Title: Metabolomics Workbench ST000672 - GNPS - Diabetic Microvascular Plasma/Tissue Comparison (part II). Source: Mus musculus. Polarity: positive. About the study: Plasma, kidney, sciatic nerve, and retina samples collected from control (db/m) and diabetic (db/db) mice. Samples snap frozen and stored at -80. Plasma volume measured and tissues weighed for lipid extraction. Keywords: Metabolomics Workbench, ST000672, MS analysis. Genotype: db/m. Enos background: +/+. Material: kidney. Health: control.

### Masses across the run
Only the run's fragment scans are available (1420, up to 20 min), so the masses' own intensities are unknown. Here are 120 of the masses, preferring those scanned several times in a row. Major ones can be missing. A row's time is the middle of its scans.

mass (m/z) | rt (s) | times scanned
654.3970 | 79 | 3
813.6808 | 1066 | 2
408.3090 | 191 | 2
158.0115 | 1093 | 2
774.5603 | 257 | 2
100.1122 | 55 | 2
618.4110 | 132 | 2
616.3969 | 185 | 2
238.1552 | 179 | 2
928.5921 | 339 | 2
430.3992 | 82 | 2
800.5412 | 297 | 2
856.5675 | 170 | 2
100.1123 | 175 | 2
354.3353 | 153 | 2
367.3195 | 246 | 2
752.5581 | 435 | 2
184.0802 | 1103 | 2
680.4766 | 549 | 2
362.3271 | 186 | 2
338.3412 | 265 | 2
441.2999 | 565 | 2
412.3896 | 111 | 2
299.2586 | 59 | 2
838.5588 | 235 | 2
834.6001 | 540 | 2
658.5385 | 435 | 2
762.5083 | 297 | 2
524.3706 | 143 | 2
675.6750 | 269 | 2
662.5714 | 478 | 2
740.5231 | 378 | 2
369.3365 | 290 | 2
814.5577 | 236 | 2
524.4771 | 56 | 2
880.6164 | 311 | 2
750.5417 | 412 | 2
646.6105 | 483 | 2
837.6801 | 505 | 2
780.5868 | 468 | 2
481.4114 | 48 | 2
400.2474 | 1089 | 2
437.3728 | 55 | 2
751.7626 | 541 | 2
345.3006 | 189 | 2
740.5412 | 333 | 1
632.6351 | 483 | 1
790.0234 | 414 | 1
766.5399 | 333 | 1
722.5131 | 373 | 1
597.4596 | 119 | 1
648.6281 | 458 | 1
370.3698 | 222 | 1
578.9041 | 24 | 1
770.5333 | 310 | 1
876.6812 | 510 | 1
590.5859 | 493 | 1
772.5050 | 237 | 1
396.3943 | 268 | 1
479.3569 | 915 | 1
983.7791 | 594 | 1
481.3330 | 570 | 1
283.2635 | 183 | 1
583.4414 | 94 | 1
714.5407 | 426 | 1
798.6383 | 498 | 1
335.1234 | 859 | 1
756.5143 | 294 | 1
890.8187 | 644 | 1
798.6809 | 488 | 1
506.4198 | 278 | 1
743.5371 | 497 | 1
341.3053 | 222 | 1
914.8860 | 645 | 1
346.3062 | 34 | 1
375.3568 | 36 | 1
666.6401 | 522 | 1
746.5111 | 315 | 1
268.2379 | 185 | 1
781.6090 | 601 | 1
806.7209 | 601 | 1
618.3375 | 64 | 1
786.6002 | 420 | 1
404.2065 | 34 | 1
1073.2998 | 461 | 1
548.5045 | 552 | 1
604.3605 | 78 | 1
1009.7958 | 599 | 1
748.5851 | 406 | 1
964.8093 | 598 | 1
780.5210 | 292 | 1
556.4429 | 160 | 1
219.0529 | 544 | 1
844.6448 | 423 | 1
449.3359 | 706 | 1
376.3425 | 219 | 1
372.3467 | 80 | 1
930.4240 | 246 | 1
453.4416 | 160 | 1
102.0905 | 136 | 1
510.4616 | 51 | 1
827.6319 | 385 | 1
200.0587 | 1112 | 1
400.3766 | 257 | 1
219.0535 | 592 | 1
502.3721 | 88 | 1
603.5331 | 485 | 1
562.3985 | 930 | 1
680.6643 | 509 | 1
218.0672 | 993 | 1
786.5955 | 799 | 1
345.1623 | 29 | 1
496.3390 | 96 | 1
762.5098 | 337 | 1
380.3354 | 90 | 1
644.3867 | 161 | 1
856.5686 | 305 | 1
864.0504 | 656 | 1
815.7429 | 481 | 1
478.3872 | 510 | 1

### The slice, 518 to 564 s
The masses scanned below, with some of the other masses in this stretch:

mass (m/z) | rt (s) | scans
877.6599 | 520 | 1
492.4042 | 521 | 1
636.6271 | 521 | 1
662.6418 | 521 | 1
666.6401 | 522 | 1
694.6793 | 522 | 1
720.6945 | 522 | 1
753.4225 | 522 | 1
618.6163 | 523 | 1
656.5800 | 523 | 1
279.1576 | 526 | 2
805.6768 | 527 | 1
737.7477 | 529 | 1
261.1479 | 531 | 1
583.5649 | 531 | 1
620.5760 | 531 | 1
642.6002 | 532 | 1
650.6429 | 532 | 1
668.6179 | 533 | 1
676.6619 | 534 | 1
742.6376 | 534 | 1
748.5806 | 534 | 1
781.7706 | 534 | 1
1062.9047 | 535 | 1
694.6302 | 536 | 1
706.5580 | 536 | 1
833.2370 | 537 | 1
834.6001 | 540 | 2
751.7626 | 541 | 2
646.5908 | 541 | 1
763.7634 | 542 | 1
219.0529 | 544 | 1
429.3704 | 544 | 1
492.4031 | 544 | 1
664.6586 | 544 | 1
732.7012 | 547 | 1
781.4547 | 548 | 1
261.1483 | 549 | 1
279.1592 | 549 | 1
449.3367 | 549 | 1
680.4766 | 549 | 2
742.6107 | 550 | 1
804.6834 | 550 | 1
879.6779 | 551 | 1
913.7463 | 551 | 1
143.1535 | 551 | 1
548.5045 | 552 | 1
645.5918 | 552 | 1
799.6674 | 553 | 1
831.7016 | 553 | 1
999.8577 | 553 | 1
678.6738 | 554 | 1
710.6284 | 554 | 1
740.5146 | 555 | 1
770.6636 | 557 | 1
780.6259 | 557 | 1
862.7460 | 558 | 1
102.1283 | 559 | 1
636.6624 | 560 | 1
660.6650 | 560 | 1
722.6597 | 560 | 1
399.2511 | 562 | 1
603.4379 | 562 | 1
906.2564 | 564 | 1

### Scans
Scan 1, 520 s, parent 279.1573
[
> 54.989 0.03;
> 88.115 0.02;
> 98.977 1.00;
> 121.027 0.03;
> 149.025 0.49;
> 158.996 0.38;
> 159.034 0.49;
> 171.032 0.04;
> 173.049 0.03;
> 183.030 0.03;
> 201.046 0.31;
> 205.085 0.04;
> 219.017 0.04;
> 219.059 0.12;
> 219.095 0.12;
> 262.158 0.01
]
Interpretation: Likely calcium adduct ion: CaC10H27N2O4+.

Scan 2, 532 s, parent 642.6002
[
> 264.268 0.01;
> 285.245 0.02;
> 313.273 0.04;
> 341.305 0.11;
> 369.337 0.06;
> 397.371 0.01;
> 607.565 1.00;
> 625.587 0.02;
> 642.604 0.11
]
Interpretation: Best ion formula, uncertain: C39H80NO5+.
Annotated peaks:
- 313.273 = C19H37O3+
- 341.305 = C21H41O3+
- 369.337 = C23H45O3+
- 607.565 = C39H75O4+ (loss of H2O + NH3)
- 642.604 = C39H80NO5+ precursor

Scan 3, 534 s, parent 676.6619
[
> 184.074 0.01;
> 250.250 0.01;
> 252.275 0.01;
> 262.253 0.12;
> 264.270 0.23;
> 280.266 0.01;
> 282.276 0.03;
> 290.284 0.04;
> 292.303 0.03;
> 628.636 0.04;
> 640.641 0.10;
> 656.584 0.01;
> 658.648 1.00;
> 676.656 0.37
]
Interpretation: Tentatively the lipid Cer 44:2;O2 (C44H85NO3, [M+H]+).
Annotated peaks:
- 262.253 = C18H32N+
- 264.270 = C18H34N+
- 628.636 = C43H82NO+ (loss of CH4O2)
- 640.641 = C44H82NO+ (loss of 2 H2O)
- 658.648 = C44H84NO2+ (loss of H2O)
- 676.656 = C44H86NO3+ precursor

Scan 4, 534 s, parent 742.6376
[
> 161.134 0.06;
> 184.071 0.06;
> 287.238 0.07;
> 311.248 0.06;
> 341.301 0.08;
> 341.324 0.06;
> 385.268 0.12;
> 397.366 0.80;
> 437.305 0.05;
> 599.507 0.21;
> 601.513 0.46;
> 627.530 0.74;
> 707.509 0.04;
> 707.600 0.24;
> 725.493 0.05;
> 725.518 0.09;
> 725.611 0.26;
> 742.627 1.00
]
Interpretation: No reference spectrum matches. No formula scored well. Neutral losses: NH3 to 725.611. Small ions: 161.134 C12H17+.

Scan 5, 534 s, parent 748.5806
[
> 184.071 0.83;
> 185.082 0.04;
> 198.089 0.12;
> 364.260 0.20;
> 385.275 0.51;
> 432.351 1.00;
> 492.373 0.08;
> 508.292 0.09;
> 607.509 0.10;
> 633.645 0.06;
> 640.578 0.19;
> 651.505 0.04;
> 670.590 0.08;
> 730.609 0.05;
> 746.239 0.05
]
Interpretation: Best ion formula, uncertain: C41H83NO8P+.

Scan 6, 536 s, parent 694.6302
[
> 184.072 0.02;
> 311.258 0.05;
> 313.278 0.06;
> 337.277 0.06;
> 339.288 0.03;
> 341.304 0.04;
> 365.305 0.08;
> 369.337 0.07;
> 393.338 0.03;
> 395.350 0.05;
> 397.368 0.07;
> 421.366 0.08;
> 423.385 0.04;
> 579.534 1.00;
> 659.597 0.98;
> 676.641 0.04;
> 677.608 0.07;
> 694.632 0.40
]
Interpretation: C43H84NO5+; most likely C43H80O5 as [M+NH4]+. No structure assigned.
Annotated peaks:
- 311.258 = C19H35O3+
- 365.305 = C23H41O3+
- 369.337 = C23H45O3+
- 397.368 = C25H49O3+
- 421.366 = C27H49O3+
- 423.385 = C27H51O3+
- 579.534 = C37H71O4+ (loss of C6H13NO)
- 659.597 = C43H79O4+ (loss of H2O + NH3)
- 677.608 = C43H81O5+ (loss of NH3)
- 694.632 = C43H84NO5+ precursor

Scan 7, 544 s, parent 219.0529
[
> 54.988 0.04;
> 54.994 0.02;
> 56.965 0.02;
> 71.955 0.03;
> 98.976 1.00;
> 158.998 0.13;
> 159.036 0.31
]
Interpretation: Likely metal adduct ion.

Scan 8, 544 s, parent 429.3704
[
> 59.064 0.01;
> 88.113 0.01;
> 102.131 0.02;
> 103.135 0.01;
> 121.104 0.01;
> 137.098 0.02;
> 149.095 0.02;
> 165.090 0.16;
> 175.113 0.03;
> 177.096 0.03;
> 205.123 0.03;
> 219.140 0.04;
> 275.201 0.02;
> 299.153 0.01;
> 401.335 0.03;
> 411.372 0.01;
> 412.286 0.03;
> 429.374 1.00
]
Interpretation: Best ion formula, uncertain: C29H49O2+. This scan alone may not settle the call.

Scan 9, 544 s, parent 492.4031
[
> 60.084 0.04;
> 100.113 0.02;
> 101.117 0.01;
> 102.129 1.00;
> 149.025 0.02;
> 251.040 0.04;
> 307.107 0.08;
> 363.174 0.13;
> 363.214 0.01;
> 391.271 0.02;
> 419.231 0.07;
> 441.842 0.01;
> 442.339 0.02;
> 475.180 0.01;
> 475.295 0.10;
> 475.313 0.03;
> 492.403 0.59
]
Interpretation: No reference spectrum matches. Tentative formulas, best first: C30H54NO4+ 0.16. Small ions: 102.129 C6H16N+.

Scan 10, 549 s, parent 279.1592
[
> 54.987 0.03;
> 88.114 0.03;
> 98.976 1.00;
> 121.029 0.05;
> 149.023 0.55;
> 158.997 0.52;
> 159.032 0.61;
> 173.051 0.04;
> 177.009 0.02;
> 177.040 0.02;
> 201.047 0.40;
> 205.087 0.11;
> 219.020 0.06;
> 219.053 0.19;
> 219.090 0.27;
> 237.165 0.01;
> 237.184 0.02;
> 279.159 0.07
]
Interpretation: Likely calcium adduct ion: CaC10H27N2O4+.

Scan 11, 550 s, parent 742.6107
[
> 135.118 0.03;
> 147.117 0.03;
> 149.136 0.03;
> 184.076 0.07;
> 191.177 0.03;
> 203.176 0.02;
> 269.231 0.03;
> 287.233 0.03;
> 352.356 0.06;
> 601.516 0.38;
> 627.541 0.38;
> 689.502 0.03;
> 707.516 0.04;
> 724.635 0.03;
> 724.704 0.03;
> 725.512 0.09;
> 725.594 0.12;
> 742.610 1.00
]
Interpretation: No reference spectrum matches. No formula scored well. Small ions: 147.117 C11H15+, 135.118 C10H15+.

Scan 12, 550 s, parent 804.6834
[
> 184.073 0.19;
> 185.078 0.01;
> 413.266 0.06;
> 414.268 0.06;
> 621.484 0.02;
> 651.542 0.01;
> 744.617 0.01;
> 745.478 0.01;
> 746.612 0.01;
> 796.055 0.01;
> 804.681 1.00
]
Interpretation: Level 3: PC O-38:0 | C46H94NO7P | [M+H]+.
Annotated peaks:
- 413.266 = C19H42O7P+
- 621.484 = C34H70O7P+ (loss of C12H25N)
- 746.612 = C42H85NO7P+ (loss of C4H10)
- 804.681 = C46H95NO7P+ precursor

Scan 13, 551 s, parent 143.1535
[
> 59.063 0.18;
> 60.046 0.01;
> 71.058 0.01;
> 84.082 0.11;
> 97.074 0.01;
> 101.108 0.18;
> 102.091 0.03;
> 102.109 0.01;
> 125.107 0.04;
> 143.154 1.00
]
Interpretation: C8H19N2+; most likely C8H18N2 as [M+H]+. No structure assigned. Class: Organonitrogen compounds.
Possible structures for C8H18N2 [M+H]+ (probability):
- N,N'-di(propan-2-yl)ethene-1,2-diamine, CC(C)NC=CNC(C)C (0.06)
- N,N'-di(propan-2-yl)ethanimidamide, CC(=NC(C)C)NC(C)C (0.06)
- something else (0.88)
Annotated peaks:
- 84.082 = C5H10N+ (loss of C3H9N)
- 101.108 = C5H13N2+ (loss of C3H6)
- 143.154 = C8H19N2+ precursor

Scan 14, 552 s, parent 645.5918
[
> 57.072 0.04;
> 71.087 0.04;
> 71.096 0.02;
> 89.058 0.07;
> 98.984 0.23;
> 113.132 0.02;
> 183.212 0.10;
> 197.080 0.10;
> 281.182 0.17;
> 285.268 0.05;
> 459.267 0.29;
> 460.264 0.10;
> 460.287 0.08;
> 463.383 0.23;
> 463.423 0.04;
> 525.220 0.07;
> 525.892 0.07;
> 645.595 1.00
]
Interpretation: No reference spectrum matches. No formula scored well. Small ions: 113.132 C8H17+, 71.087 C5H11+.

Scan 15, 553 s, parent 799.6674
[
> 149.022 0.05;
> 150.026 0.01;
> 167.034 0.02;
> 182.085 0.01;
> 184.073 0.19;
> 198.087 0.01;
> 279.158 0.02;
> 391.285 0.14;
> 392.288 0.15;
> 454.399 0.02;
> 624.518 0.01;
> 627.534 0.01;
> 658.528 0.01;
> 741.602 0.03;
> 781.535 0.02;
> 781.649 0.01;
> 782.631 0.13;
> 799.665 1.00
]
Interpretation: [M+H]+ of SM 41:2;O2, C46H91N2O6P (rule-based lipid annotation).

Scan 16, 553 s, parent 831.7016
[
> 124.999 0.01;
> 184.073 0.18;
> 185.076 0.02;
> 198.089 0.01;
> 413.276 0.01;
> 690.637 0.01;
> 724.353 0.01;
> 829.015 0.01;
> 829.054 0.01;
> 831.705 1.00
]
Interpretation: Tentatively the lipid PC O-40:1 (C48H96NO7P, [M+H]+). The selected precursor is its M+1 isotope peak.

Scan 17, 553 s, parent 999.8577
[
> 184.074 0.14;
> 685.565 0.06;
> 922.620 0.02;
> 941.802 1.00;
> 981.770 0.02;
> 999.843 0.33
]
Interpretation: Best ion formula, uncertain: C58H115N2O10+.
Annotated peaks:
- 685.565 = C40H77O8+
- 941.802 = C56H109O10+ (loss of C2H6N2)

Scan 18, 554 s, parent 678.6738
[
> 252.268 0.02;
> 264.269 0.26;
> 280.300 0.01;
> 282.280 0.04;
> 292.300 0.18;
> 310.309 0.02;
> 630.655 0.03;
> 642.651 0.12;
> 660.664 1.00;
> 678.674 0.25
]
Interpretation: Tentatively the lipid Cer 44:1;O2 (C44H87NO3, [M+H]+).
Annotated peaks:
- 264.269 = C18H34N+
- 292.300 = C20H38N+
- 660.664 = C44H86NO2+ (loss of H2O)
- 678.674 = C44H88NO3+ precursor

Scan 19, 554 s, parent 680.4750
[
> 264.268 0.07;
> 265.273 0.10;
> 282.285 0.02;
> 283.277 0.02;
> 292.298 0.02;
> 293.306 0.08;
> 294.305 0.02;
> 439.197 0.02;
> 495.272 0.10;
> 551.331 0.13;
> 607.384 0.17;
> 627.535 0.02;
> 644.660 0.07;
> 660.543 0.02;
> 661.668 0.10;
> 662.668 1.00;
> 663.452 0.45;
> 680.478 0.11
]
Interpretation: Best ion formula, uncertain: C42H67NO4P+.

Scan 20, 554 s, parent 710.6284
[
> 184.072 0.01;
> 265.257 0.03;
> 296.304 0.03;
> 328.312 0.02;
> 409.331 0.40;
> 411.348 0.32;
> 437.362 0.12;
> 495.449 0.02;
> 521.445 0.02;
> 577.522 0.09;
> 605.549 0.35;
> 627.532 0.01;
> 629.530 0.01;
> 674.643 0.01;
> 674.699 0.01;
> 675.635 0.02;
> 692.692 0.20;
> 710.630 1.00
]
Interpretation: [M+NH4]+ of TG 40:1, C43H80O6 (rule-based lipid annotation).
Annotated peaks:
- 409.331 = C25H45O4+
- 411.348 = C25H47O4+
- 437.362 = C27H49O4+
- 577.522 = C37H69O4+ (loss of C6H15NO2)
- 605.549 = C39H73O4+ (loss of C4H11NO2)
- 710.630 = C43H84NO6+ precursor

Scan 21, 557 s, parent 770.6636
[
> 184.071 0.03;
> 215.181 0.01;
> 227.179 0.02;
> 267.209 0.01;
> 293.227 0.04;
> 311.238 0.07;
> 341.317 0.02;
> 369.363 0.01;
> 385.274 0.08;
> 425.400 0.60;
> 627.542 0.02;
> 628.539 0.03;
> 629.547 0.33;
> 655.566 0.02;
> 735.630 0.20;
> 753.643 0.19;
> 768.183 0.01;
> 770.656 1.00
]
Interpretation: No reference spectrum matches. No formula scored well. Neutral losses: NH3 to 753.643, H2O + NH3 to 735.630.

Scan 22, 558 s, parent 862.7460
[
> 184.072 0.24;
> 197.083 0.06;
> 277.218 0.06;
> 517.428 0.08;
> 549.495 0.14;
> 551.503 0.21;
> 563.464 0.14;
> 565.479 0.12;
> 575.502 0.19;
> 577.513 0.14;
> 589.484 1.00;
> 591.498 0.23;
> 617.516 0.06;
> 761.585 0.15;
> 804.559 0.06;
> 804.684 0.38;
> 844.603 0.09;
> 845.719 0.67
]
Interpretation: C53H100NO7+; most likely C53H96O7 as [M+NH4]+. No structure assigned. Class: Glycerolipids.
Annotated peaks:
- 197.083 = C10H13O4+
- 277.218 = C18H29O2+
- 517.428 = C33H57O4+
- 551.503 = C35H67O4+
- 575.502 = C37H67O4+
- 589.484 = C37H65O5+
- 591.498 = C37H67O5+
- 617.516 = C39H69O5+
- 804.684 = C50H92O7+•

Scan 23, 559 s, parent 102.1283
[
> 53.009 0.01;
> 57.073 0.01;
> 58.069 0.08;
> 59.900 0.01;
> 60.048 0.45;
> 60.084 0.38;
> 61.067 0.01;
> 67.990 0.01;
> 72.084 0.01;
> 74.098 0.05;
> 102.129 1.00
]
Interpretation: Best ion formula, uncertain: C6H16N+.

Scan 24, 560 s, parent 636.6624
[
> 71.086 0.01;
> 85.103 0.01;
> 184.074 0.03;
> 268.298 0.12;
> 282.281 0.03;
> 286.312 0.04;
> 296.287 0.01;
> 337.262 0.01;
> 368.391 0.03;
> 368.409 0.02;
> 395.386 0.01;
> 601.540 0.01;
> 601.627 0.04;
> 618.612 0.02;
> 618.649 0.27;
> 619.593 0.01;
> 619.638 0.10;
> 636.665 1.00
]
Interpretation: Composition C42H86NO2+; not identified further. This scan alone may not settle the call.

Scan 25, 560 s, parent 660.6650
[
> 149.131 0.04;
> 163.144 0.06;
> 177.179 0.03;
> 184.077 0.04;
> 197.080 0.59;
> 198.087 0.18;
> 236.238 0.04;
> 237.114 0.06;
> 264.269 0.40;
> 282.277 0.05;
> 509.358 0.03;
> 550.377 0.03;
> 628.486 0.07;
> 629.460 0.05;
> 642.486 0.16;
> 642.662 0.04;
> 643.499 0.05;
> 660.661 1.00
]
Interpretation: The fragments point to ceramide: Cer 18:1;O2/26:0, C44H87NO3, [M+H-H2O]+.
Annotated peaks:
- 236.238 = C16H30N+
- 264.269 = C18H34N+
- 660.661 = C44H86NO2+ precursor

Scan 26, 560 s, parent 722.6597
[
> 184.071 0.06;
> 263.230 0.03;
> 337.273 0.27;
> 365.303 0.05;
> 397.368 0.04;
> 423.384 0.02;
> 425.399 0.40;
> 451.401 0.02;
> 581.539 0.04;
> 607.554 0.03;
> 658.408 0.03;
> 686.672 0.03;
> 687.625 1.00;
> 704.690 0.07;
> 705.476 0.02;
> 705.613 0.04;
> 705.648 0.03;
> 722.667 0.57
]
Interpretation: Best ion formula, uncertain: C45H88NO5+. This scan alone may not settle the call.

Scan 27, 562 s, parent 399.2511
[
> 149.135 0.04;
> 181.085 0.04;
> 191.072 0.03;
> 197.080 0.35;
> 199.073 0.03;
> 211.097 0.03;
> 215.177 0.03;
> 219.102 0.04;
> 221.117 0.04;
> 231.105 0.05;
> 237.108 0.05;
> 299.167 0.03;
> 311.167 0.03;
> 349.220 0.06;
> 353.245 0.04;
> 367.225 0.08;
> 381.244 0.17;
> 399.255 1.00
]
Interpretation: Composition C25H35O4+; not identified further. This scan alone may not settle the call.
Possible structures for C25H34O4 [M+H]+ (probability):
- COC1=C(OC)C(=O)C(CCCCCCCCCCc2ccccc2)=C(C)C1=O (0.38)
- something else (0.62)
Annotated peaks:
- 191.072 = C11H11O3+
- 197.080 = C10H13O4+
- 211.097 = C11H15O4+ (loss of C14H20)
- 219.102 = C13H15O3+ (loss of C12H20O)
- 221.117 = C13H17O3+ (loss of C12H18O)
- 311.167 = C20H23O3+ (loss of C5H12O)
- 381.244 = C25H33O3+ (loss of H2O)
- 399.255 = C25H35O4+ precursor

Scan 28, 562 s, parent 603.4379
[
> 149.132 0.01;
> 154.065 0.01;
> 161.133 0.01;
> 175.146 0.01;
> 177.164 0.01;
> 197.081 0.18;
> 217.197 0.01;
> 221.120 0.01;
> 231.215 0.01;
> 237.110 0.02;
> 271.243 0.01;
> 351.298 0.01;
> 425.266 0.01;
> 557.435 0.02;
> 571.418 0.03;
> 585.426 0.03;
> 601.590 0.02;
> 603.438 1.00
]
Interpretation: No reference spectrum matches. Tentative formulas, best first: C38H60NaO4+ 0.14. Small ions: 161.133 C12H17+.

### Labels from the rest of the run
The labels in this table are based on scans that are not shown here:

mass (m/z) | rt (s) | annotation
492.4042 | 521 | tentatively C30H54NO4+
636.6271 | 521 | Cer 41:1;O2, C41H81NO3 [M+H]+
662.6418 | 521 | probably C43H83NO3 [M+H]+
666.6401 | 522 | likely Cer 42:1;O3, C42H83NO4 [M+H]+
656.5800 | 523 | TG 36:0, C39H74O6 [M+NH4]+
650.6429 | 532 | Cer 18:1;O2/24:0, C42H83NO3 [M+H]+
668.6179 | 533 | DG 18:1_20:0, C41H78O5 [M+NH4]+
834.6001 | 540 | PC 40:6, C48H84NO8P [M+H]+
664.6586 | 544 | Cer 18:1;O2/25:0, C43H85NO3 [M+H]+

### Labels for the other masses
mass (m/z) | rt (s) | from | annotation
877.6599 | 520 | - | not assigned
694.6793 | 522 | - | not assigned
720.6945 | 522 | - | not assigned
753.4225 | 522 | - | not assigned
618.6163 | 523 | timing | probably [M+H-H2O]+ of the molecule that gives 636.6271 (Cer 41:1;O2)
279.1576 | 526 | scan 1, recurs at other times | probably a calcium adduct ion (perhaps background, or a peak's tail)
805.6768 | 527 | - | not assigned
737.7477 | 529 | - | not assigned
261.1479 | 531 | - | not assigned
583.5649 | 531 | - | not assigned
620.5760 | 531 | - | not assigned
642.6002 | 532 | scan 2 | tentatively C39H80NO5+
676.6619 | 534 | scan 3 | tentatively Cer 44:2;O2, C44H85NO3 [M+H]+
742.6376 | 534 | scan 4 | not assigned
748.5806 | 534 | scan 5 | tentatively C41H83NO8P+
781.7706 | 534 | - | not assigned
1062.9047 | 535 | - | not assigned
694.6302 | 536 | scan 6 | probably C43H80O5 [M+NH4]+
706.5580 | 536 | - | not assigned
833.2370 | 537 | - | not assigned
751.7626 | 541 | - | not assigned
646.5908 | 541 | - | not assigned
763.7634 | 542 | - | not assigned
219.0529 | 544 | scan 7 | probably a metal adduct ion
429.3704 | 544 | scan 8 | tentatively C29H49O2+
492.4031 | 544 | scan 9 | not assigned
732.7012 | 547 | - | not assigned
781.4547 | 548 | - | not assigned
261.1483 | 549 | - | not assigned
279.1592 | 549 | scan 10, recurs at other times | probably a calcium adduct ion (perhaps background, or a peak's tail)
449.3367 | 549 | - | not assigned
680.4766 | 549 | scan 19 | tentatively C42H67NO4P+
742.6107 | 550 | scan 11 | not assigned
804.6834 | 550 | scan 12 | PC O-38:0, C46H94NO7P [M+H]+
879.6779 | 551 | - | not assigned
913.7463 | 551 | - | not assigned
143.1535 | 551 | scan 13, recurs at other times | probably C8H18N2 [M+H]+ (perhaps background, or a peak's tail)
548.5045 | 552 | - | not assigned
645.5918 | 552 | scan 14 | not assigned
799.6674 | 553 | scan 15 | SM 41:2;O2, C46H91N2O6P [M+H]+
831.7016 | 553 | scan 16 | perhaps an isotope peak of C48H97NO7P+
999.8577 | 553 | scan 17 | tentatively C58H115N2O10+
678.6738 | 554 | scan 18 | tentatively Cer 44:1;O2, C44H87NO3 [M+H]+
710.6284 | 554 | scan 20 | TG 40:1, C43H80O6 [M+NH4]+
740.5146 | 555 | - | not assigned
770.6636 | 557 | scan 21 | not assigned
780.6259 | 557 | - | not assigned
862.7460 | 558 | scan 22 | probably C53H96O7 [M+NH4]+
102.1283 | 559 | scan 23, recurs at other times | tentatively C6H16N+ (perhaps background, or a peak's tail)
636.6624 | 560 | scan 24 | probably C42H86NO2+
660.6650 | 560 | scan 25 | Cer 18:1;O2/26:0, C44H87NO3 [M+H-H2O]+
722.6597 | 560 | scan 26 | tentatively C45H88NO5+
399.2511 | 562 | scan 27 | probably C25H35O4+
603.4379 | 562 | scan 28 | not assigned
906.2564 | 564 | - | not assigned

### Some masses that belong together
- At 521 s, 2 masses probably come from one molecule, Cer 41:1;O2 (C41H81NO3): 636.6271 [M+H]+ and 618.6163 [M+H-H2O]+.